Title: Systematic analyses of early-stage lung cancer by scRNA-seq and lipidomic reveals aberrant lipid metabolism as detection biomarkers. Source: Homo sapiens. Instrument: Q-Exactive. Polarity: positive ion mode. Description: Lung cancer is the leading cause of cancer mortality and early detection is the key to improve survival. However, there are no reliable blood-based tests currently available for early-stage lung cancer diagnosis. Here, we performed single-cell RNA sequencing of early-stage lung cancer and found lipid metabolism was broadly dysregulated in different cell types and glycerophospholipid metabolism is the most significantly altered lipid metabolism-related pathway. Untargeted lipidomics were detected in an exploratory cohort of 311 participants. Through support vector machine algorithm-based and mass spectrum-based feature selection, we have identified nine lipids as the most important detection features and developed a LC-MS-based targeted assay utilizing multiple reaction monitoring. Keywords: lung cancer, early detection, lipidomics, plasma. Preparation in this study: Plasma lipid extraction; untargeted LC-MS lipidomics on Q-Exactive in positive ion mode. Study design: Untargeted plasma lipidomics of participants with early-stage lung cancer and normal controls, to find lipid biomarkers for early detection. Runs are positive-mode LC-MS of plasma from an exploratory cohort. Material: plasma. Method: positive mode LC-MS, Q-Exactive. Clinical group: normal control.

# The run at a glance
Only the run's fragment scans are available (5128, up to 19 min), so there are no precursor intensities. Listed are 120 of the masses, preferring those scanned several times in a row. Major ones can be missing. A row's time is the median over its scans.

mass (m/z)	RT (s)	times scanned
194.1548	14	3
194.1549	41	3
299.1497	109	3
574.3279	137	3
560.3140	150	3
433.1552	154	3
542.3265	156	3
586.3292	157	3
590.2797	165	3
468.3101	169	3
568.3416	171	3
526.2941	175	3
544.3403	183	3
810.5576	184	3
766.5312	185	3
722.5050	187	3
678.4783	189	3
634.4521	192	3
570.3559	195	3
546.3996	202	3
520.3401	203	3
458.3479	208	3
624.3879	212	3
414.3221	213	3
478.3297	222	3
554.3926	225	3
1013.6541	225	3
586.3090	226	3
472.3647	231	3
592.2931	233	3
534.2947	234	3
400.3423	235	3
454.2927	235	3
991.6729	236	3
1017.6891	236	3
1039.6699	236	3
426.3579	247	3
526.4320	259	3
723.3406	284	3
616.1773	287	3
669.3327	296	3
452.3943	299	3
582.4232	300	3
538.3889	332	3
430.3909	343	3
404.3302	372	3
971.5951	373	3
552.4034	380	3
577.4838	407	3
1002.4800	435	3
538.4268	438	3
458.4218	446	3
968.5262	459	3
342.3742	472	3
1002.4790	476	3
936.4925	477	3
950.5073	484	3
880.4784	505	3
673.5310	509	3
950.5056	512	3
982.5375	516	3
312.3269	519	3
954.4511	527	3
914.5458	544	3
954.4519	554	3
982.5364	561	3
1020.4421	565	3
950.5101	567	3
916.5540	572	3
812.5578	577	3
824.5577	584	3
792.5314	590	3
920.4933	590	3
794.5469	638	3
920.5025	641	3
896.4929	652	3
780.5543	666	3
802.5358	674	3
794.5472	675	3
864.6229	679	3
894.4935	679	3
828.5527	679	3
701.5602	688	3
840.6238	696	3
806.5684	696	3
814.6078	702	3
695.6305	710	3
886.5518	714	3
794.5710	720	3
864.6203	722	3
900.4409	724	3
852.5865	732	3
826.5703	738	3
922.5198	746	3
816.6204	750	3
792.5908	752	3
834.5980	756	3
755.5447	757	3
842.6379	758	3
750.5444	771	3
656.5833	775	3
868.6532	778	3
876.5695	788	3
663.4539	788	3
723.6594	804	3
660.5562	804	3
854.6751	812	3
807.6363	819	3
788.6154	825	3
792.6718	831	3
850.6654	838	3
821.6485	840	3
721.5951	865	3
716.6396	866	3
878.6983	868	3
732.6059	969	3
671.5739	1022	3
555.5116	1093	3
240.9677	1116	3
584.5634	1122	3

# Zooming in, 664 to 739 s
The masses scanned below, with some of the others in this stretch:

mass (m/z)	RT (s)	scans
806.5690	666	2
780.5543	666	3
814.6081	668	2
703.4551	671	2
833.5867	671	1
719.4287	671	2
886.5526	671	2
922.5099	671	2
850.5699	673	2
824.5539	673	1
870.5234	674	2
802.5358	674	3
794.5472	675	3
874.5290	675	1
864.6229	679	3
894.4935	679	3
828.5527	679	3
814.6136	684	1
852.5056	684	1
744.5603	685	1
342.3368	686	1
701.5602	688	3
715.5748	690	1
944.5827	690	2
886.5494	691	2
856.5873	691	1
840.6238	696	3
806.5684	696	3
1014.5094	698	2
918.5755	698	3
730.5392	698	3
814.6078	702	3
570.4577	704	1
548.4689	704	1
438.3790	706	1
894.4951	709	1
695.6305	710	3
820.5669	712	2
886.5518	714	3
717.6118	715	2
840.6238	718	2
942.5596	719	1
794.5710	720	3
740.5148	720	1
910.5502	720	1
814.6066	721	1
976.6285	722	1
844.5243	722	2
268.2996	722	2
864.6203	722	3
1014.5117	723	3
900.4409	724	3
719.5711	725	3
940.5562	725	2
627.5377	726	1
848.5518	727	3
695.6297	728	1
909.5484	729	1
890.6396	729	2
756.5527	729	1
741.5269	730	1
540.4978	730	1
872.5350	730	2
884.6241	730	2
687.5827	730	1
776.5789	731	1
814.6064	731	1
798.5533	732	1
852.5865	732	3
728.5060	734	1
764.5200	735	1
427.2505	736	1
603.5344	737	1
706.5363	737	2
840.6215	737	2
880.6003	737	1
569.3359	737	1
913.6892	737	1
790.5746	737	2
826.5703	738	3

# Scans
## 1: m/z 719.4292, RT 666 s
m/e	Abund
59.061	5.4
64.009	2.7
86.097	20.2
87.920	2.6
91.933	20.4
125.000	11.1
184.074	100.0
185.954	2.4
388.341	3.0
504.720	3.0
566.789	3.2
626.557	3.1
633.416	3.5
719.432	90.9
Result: Small ions: 86.097 C5H12N+, 59.061 C2H7N2+.

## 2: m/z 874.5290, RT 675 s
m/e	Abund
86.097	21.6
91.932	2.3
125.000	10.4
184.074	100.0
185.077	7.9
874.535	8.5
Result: Best ion formula, uncertain: C48H77NO11P+. Confidence 0.68. Likely class: Glycerophospholipids.
Peak assignments: 874.535 = C48H77NO11P+ precursor; 184.074 = C5H15NO4P+; 125.000 = C2H6O4P+; 86.097 = C5H12N+

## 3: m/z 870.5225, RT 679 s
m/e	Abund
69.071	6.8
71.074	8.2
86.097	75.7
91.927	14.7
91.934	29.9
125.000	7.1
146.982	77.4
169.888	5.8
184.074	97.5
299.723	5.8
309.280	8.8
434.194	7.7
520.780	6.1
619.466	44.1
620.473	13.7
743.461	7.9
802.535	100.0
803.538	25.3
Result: Small ions: 86.097 C5H12N+, 69.071 C5H9+.

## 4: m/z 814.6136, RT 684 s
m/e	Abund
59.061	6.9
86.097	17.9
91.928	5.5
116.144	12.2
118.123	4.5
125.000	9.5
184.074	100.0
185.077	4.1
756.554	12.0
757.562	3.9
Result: Small ions: 116.144 C7H18N+, 86.097 C5H12N+, 59.061 C2H7N2+.

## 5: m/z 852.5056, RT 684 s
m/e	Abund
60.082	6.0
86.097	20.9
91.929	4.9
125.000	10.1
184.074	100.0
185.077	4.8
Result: Small ions: 86.097 C5H12N+, 60.082 C3H10N+.

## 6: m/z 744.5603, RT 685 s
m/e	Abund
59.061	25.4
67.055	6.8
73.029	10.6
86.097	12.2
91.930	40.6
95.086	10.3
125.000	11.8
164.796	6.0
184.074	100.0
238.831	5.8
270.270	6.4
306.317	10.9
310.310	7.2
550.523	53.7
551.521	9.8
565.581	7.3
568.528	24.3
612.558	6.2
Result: Likely formula C41H78NO8P ([M+H]+, ion C41H79NO8P+). Confidence 0.82. Likely class: Glycerophospholipids. A better scan would help confirm this.
Peak assignments: 612.558 = C37H74NO5+; 551.521 = C39H67O+; 550.523 = C35H68NO3+; 310.310 = C20H40NO+; 306.317 = C21H40N+; 184.074 = C5H15NO4P+; 125.000 = C2H6O4P+; 95.086 = C7H11+; 86.097 = C5H12N+; 73.029 = C3H5O2+; 67.055 = C5H7+

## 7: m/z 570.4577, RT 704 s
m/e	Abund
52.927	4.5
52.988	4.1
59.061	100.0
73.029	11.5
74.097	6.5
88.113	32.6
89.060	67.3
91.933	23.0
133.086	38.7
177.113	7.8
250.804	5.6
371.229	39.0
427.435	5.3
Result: Best ion formula, uncertain: C29H64NO9+. This spectrum alone may not be enough to confirm it. Confidence 0.67.
Peak assignments: 371.229 = C16H35O9+; 177.113 = C8H17O4+; 133.086 = C6H13O3+; 89.060 = C4H9O2+; 73.029 = C3H5O2+

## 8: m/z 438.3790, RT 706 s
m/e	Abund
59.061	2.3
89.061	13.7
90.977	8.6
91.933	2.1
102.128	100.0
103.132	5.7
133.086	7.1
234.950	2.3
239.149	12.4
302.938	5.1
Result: Best ion formula, uncertain: C23H52NO6+. Confidence 0.76. Likely class: Organooxygen compounds.
Peak assignments: 239.149 = C10H23O6+

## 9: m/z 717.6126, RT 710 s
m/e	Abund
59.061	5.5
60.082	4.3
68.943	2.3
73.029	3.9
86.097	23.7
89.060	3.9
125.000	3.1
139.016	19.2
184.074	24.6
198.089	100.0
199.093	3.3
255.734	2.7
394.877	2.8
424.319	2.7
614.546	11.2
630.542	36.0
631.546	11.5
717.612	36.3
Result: Best ion formula, uncertain: C42H82N2NaO5+. Another ion of the same compound would help confirm this. Confidence 0.74.
Peak assignments: 717.612 = C42H82N2NaO5+ precursor; 630.542 = C38H73NNaO4+ loss of C4H9NO; 86.097 = C5H12N+; 60.082 = C3H10N+; 59.061 = C2H7N2+

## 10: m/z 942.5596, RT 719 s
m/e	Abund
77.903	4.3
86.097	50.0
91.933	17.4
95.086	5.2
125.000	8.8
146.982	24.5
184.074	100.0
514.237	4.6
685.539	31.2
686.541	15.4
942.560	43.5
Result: Small ions: 95.086 C7H11+, 86.097 C5H12N+.

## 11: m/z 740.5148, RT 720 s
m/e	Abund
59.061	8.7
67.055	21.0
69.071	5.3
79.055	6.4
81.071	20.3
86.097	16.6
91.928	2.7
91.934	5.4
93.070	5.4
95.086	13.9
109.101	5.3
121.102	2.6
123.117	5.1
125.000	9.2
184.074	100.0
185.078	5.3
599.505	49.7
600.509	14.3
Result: Best ion formula, uncertain: C41H75NO8P+. Confidence 0.89. Likely class: Glycerophospholipids.
Peak assignments: 599.505 = C39H67O4+; 184.074 = C5H15NO4P+; 125.000 = C2H6O4P+; 123.117 = C9H15+; 109.101 = C8H13+; 95.086 = C7H11+; 93.070 = C7H9+; 86.097 = C5H12N+; 81.071 = C6H9+; 79.055 = C6H7+; 69.071 = C5H9+; 67.055 = C5H7+

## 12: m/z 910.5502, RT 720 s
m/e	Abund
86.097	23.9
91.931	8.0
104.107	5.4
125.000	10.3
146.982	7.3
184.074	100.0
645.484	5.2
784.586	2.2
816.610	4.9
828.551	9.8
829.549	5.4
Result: Small ions: 104.107 C5H14NO+, 86.097 C5H12N+.

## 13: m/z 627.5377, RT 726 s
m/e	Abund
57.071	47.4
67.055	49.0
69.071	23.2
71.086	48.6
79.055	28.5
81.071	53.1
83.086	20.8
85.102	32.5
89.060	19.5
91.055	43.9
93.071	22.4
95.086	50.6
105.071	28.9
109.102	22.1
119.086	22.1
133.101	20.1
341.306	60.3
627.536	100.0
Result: Best ion formula, uncertain: C41H71O4+. Confidence 0.51.
Peak assignments: 627.536 = C41H71O4+ precursor; 341.306 = C21H41O3+; 133.101 = C10H13+; 119.086 = C9H11+; 109.102 = C8H13+; 105.071 = C8H9+; 95.086 = C7H11+; 93.071 = C7H9+; 91.055 = C7H7+; 85.102 = C6H13+; 83.086 = C6H11+; 81.071 = C6H9+; 79.055 = C6H7+; 71.086 = C5H11+; 69.071 = C5H9+; 67.055 = C5H7+; 57.071 = C4H9+

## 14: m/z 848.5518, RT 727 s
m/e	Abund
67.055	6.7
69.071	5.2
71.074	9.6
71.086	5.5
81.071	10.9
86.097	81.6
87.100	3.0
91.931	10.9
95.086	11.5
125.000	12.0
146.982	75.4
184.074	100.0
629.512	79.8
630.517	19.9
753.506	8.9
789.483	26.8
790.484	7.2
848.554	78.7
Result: Losses from the precursor: C3H9N to 789.483. Small ions: 95.086 C7H11+, 86.097 C5H12N+, 81.071 C6H9+, 71.086 C5H11+, 69.071 C5H9+, 67.055 C5H7+.

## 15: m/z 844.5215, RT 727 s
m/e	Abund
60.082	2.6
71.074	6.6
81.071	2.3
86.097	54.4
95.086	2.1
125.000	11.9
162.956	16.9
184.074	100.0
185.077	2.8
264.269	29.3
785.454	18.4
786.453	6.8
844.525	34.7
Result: Losses from the precursor: C3H9N to 785.454. Small ions: 86.097 C5H12N+.

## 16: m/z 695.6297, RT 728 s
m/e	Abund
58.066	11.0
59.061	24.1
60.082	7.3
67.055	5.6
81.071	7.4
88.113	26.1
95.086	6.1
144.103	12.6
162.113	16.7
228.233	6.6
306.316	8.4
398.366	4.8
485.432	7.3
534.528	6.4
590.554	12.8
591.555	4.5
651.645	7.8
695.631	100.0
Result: Best ion formula, uncertain: C42H83N2O5+. Confidence 0.76.
Peak assignments: 695.631 = C42H83N2O5+ precursor; 651.645 = C41H83N2O3+ loss of CO2; 590.554 = C38H72NO3+; 534.528 = C35H68NO2+; 485.432 = C28H57N2O4+; 398.366 = C24H48NO3+; 306.316 = C21H40N+; 228.233 = C14H30NO+; 162.113 = C7H16NO3+; 144.103 = C7H14NO2+; 95.086 = C7H11+; 88.113 = C5H14N+; 81.071 = C6H9+; 67.055 = C5H7+; 60.082 = C3H10N+; 59.061 = C2H7N2+; 58.066 = C3H8N+

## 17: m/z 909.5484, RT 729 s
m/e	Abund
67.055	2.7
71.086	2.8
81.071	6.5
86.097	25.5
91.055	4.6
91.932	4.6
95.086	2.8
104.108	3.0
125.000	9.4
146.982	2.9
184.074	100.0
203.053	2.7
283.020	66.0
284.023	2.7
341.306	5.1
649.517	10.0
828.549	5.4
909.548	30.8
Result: Small ions: 86.097 C5H12N+, 81.071 C6H9+.

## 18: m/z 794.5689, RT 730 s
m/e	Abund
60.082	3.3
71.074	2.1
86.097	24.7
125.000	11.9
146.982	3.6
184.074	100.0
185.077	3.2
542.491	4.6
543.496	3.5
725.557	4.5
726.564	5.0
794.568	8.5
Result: Best ion formula, uncertain: C45H81NO8P+.
Peak assignments: 794.568 = C45H81NO8P+ precursor; 725.557 = C42H78O7P+ loss of C3H3NO; 184.074 = C5H15NO4P+; 125.000 = C2H6O4P+; 86.097 = C5H12N+

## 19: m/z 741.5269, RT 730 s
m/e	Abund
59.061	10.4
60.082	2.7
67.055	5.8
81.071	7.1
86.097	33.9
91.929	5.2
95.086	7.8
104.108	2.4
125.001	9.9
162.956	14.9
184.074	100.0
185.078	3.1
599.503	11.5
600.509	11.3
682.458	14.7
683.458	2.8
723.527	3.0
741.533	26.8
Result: Losses from the precursor: C3H9N to 682.458, C2H8NO4P to 600.509. Small ions: 95.086 C7H11+, 86.097 C5H12N+, 81.071 C6H9+, 67.055 C5H7+, 59.061 C2H7N2+.

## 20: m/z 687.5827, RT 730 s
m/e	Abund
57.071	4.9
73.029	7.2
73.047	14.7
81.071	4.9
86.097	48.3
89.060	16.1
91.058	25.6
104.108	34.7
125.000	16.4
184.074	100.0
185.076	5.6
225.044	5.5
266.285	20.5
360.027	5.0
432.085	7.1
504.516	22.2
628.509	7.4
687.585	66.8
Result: Best ion formula, uncertain: C39H80N2O5P+. A better scan would help confirm this. Confidence 0.69.
Peak assignments: 687.585 = C39H80N2O5P+ precursor; 628.509 = C36H71NO5P+ loss of C3H9N; 504.516 = C34H66NO+; 266.285 = C18H36N+; 184.074 = C5H15NO4P+; 104.108 = C5H14NO+; 86.097 = C5H12N+; 81.071 = C6H9+; 73.029 = C3H5O2+; 57.071 = C4H9+

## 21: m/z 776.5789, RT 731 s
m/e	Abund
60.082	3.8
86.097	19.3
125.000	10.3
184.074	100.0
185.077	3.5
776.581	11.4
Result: Likely formula C42H82NO9P ([M+H]+, ion C42H83NO9P+). Confidence 0.85. Likely class: Glycerophospholipids.
Peak assignments: 776.581 = C42H83NO9P+ precursor; 184.074 = C5H15NO4P+; 125.000 = C2H6O4P+; 86.097 = C5H12N+

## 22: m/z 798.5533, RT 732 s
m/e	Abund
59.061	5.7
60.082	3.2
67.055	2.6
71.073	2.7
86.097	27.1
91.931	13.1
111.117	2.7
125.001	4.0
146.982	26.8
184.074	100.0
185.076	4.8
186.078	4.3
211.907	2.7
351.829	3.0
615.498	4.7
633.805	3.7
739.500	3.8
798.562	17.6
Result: Small ions: 86.097 C5H12N+, 59.061 C2H7N2+.

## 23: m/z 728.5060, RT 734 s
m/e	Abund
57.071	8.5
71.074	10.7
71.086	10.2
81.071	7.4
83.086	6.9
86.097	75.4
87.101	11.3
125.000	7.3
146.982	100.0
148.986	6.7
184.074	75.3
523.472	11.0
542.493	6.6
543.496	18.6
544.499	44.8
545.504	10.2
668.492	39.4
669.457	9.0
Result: Losses from the precursor: C2H4O2 to 668.492. Small ions: 86.097 C5H12N+, 83.086 C6H11+, 81.071 C6H9+, 71.086 C5H11+, 57.071 C4H9+.

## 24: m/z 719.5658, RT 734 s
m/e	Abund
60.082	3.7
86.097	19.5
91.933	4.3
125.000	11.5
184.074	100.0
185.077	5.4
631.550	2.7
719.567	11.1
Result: Likely formula C39H79N2O7P ([M+H]+, ion C39H80N2O7P+). Confidence 0.86.
Peak assignments: 719.567 = C39H80N2O7P+ precursor; 184.074 = C5H15NO4P+; 86.097 = C5H12N+

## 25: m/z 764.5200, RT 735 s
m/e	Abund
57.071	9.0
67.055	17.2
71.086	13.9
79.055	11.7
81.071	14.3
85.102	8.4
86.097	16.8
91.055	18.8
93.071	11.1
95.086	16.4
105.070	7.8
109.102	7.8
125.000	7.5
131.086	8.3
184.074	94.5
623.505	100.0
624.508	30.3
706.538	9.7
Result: Ion formula C43H75NO8P+; adduct and structure open. Confidence 0.98. Likely class: Glycerophospholipids.
Peak assignments: 184.074 = C5H15NO4P+; 131.086 = C10H11+; 125.000 = C2H6O4P+; 109.102 = C8H13+; 105.070 = C8H9+; 95.086 = C7H11+; 93.071 = C7H9+; 91.055 = C7H7+; 86.097 = C5H12N+; 85.102 = C6H13+; 81.071 = C6H9+; 79.055 = C6H7+; 71.086 = C5H11+; 67.055 = C5H7+; 57.071 = C4H9+

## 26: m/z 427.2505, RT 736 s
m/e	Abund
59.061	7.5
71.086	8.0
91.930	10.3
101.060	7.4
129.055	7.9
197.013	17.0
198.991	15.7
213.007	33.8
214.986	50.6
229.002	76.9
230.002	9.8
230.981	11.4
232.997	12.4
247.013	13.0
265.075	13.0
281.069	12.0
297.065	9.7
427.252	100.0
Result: Small ions: 71.086 C5H11+, 59.061 C2H7N2+.

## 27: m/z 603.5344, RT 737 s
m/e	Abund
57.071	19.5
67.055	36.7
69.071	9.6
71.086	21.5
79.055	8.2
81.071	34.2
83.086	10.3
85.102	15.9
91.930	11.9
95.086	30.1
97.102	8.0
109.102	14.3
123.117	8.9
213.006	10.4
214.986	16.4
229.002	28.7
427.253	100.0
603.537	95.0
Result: Small ions: 123.117 C9H15+, 109.102 C8H13+, 97.102 C7H13+, 95.086 C7H11+, 85.102 C6H13+, 83.086 C6H11+, 81.071 C6H9+, 79.055 C6H7+, 71.086 C5H11+, 69.071 C5H9+, 67.055 C5H7+, 57.071 C4H9+.

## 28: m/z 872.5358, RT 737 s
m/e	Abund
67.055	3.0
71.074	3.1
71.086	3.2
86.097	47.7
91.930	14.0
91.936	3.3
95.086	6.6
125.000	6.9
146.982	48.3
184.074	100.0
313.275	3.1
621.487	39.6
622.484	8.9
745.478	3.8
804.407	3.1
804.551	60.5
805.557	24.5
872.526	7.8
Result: Small ions: 95.086 C7H11+, 86.097 C5H12N+.

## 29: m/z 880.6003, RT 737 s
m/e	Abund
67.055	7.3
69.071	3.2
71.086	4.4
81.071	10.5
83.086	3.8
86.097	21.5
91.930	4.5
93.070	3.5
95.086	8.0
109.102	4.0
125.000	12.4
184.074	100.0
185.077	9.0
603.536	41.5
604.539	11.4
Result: Tentatively PC(DiMe(11,5)/MonoMe(9,5)), CCCCCc1cc(C)c(CCCCCCCCC(=O)OC(COC(=O)CCCCCCCCCCc2oc(CCCCC)c(C)c2C)COP(=O)(O)OCC[N+](C)(C)C)o1 or a related isomer (C49H87NO10P, [M]+). Confidence 0.51.
Peak assignments: 603.536 = C39H71O4+; 184.074 = C5H15NO4P+; 125.000 = C2H6O4P+; 95.086 = C7H11+; 86.097 = C5H12N+; 81.071 = C6H9+; 71.086 = C5H11+; 67.055 = C5H7+

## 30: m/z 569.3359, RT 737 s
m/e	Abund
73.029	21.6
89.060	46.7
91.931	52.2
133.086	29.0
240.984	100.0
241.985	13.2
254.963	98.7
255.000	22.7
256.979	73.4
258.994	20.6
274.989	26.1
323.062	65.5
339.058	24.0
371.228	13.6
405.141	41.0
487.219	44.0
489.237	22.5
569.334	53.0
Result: Small ions: 89.060 C4H9O2+, 73.029 C3H5O2+. Often a marker: 89.060 (polyethylene glycol unit); isomers are possible.

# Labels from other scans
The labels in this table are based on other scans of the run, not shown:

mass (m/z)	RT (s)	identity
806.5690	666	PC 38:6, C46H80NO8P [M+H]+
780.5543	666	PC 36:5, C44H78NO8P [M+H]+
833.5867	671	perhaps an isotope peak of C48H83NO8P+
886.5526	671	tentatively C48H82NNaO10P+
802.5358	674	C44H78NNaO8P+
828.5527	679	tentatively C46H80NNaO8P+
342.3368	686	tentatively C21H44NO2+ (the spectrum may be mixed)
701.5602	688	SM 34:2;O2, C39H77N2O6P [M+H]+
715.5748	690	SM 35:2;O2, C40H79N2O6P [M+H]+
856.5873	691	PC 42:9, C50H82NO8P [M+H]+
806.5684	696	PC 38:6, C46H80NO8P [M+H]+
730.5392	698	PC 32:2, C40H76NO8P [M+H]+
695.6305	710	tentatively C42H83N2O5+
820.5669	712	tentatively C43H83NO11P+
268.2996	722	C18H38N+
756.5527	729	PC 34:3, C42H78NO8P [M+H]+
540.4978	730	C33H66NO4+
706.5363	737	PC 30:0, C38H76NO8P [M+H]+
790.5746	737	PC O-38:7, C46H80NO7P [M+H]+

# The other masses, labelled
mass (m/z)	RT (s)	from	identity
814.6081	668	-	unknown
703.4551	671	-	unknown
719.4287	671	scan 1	unknown
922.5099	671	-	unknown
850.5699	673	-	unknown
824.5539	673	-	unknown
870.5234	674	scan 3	unknown
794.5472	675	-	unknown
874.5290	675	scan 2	tentatively C48H77NO11P+
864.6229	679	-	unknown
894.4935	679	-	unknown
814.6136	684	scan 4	unknown
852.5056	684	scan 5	unknown
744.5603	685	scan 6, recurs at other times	probably C41H78NO8P [M+H]+ (perhaps background, or a peak's tail)
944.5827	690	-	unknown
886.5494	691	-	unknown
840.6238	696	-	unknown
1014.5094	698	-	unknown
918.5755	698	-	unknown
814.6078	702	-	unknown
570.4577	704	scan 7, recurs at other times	tentatively C29H64NO9+ (perhaps background, or a peak's tail)
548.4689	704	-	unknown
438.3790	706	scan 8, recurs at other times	tentatively C23H52NO6+ (perhaps background, or a peak's tail)
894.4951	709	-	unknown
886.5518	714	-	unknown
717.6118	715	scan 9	tentatively C42H82N2NaO5+
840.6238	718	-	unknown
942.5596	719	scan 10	unknown
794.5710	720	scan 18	tentatively C45H81NO8P+
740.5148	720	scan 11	tentatively C41H75NO8P+
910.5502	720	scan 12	unknown
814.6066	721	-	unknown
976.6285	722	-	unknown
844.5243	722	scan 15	unknown
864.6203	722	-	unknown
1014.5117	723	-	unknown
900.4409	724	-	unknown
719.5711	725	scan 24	probably C39H79N2O7P [M+H]+
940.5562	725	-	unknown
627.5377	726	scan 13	tentatively C41H71O4+
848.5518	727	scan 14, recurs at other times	unknown (perhaps background, or a peak's tail)
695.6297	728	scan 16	tentatively C42H83N2O5+
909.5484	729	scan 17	unknown
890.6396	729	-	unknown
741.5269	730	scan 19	unknown
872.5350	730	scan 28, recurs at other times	unknown (perhaps background, or a peak's tail)
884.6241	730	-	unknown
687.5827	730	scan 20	tentatively C39H80N2O5P+
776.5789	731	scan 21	probably C42H82NO9P [M+H]+
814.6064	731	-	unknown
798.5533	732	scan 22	unknown
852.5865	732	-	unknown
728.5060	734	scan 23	unknown
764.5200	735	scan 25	C43H75NO8P+
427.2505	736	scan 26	unknown
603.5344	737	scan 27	unknown
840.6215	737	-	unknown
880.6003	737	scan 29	tentatively PC(DiMe(11,5)/MonoMe(9,5)) or an isomer, C49H87NO10P [M]+
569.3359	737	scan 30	unknown
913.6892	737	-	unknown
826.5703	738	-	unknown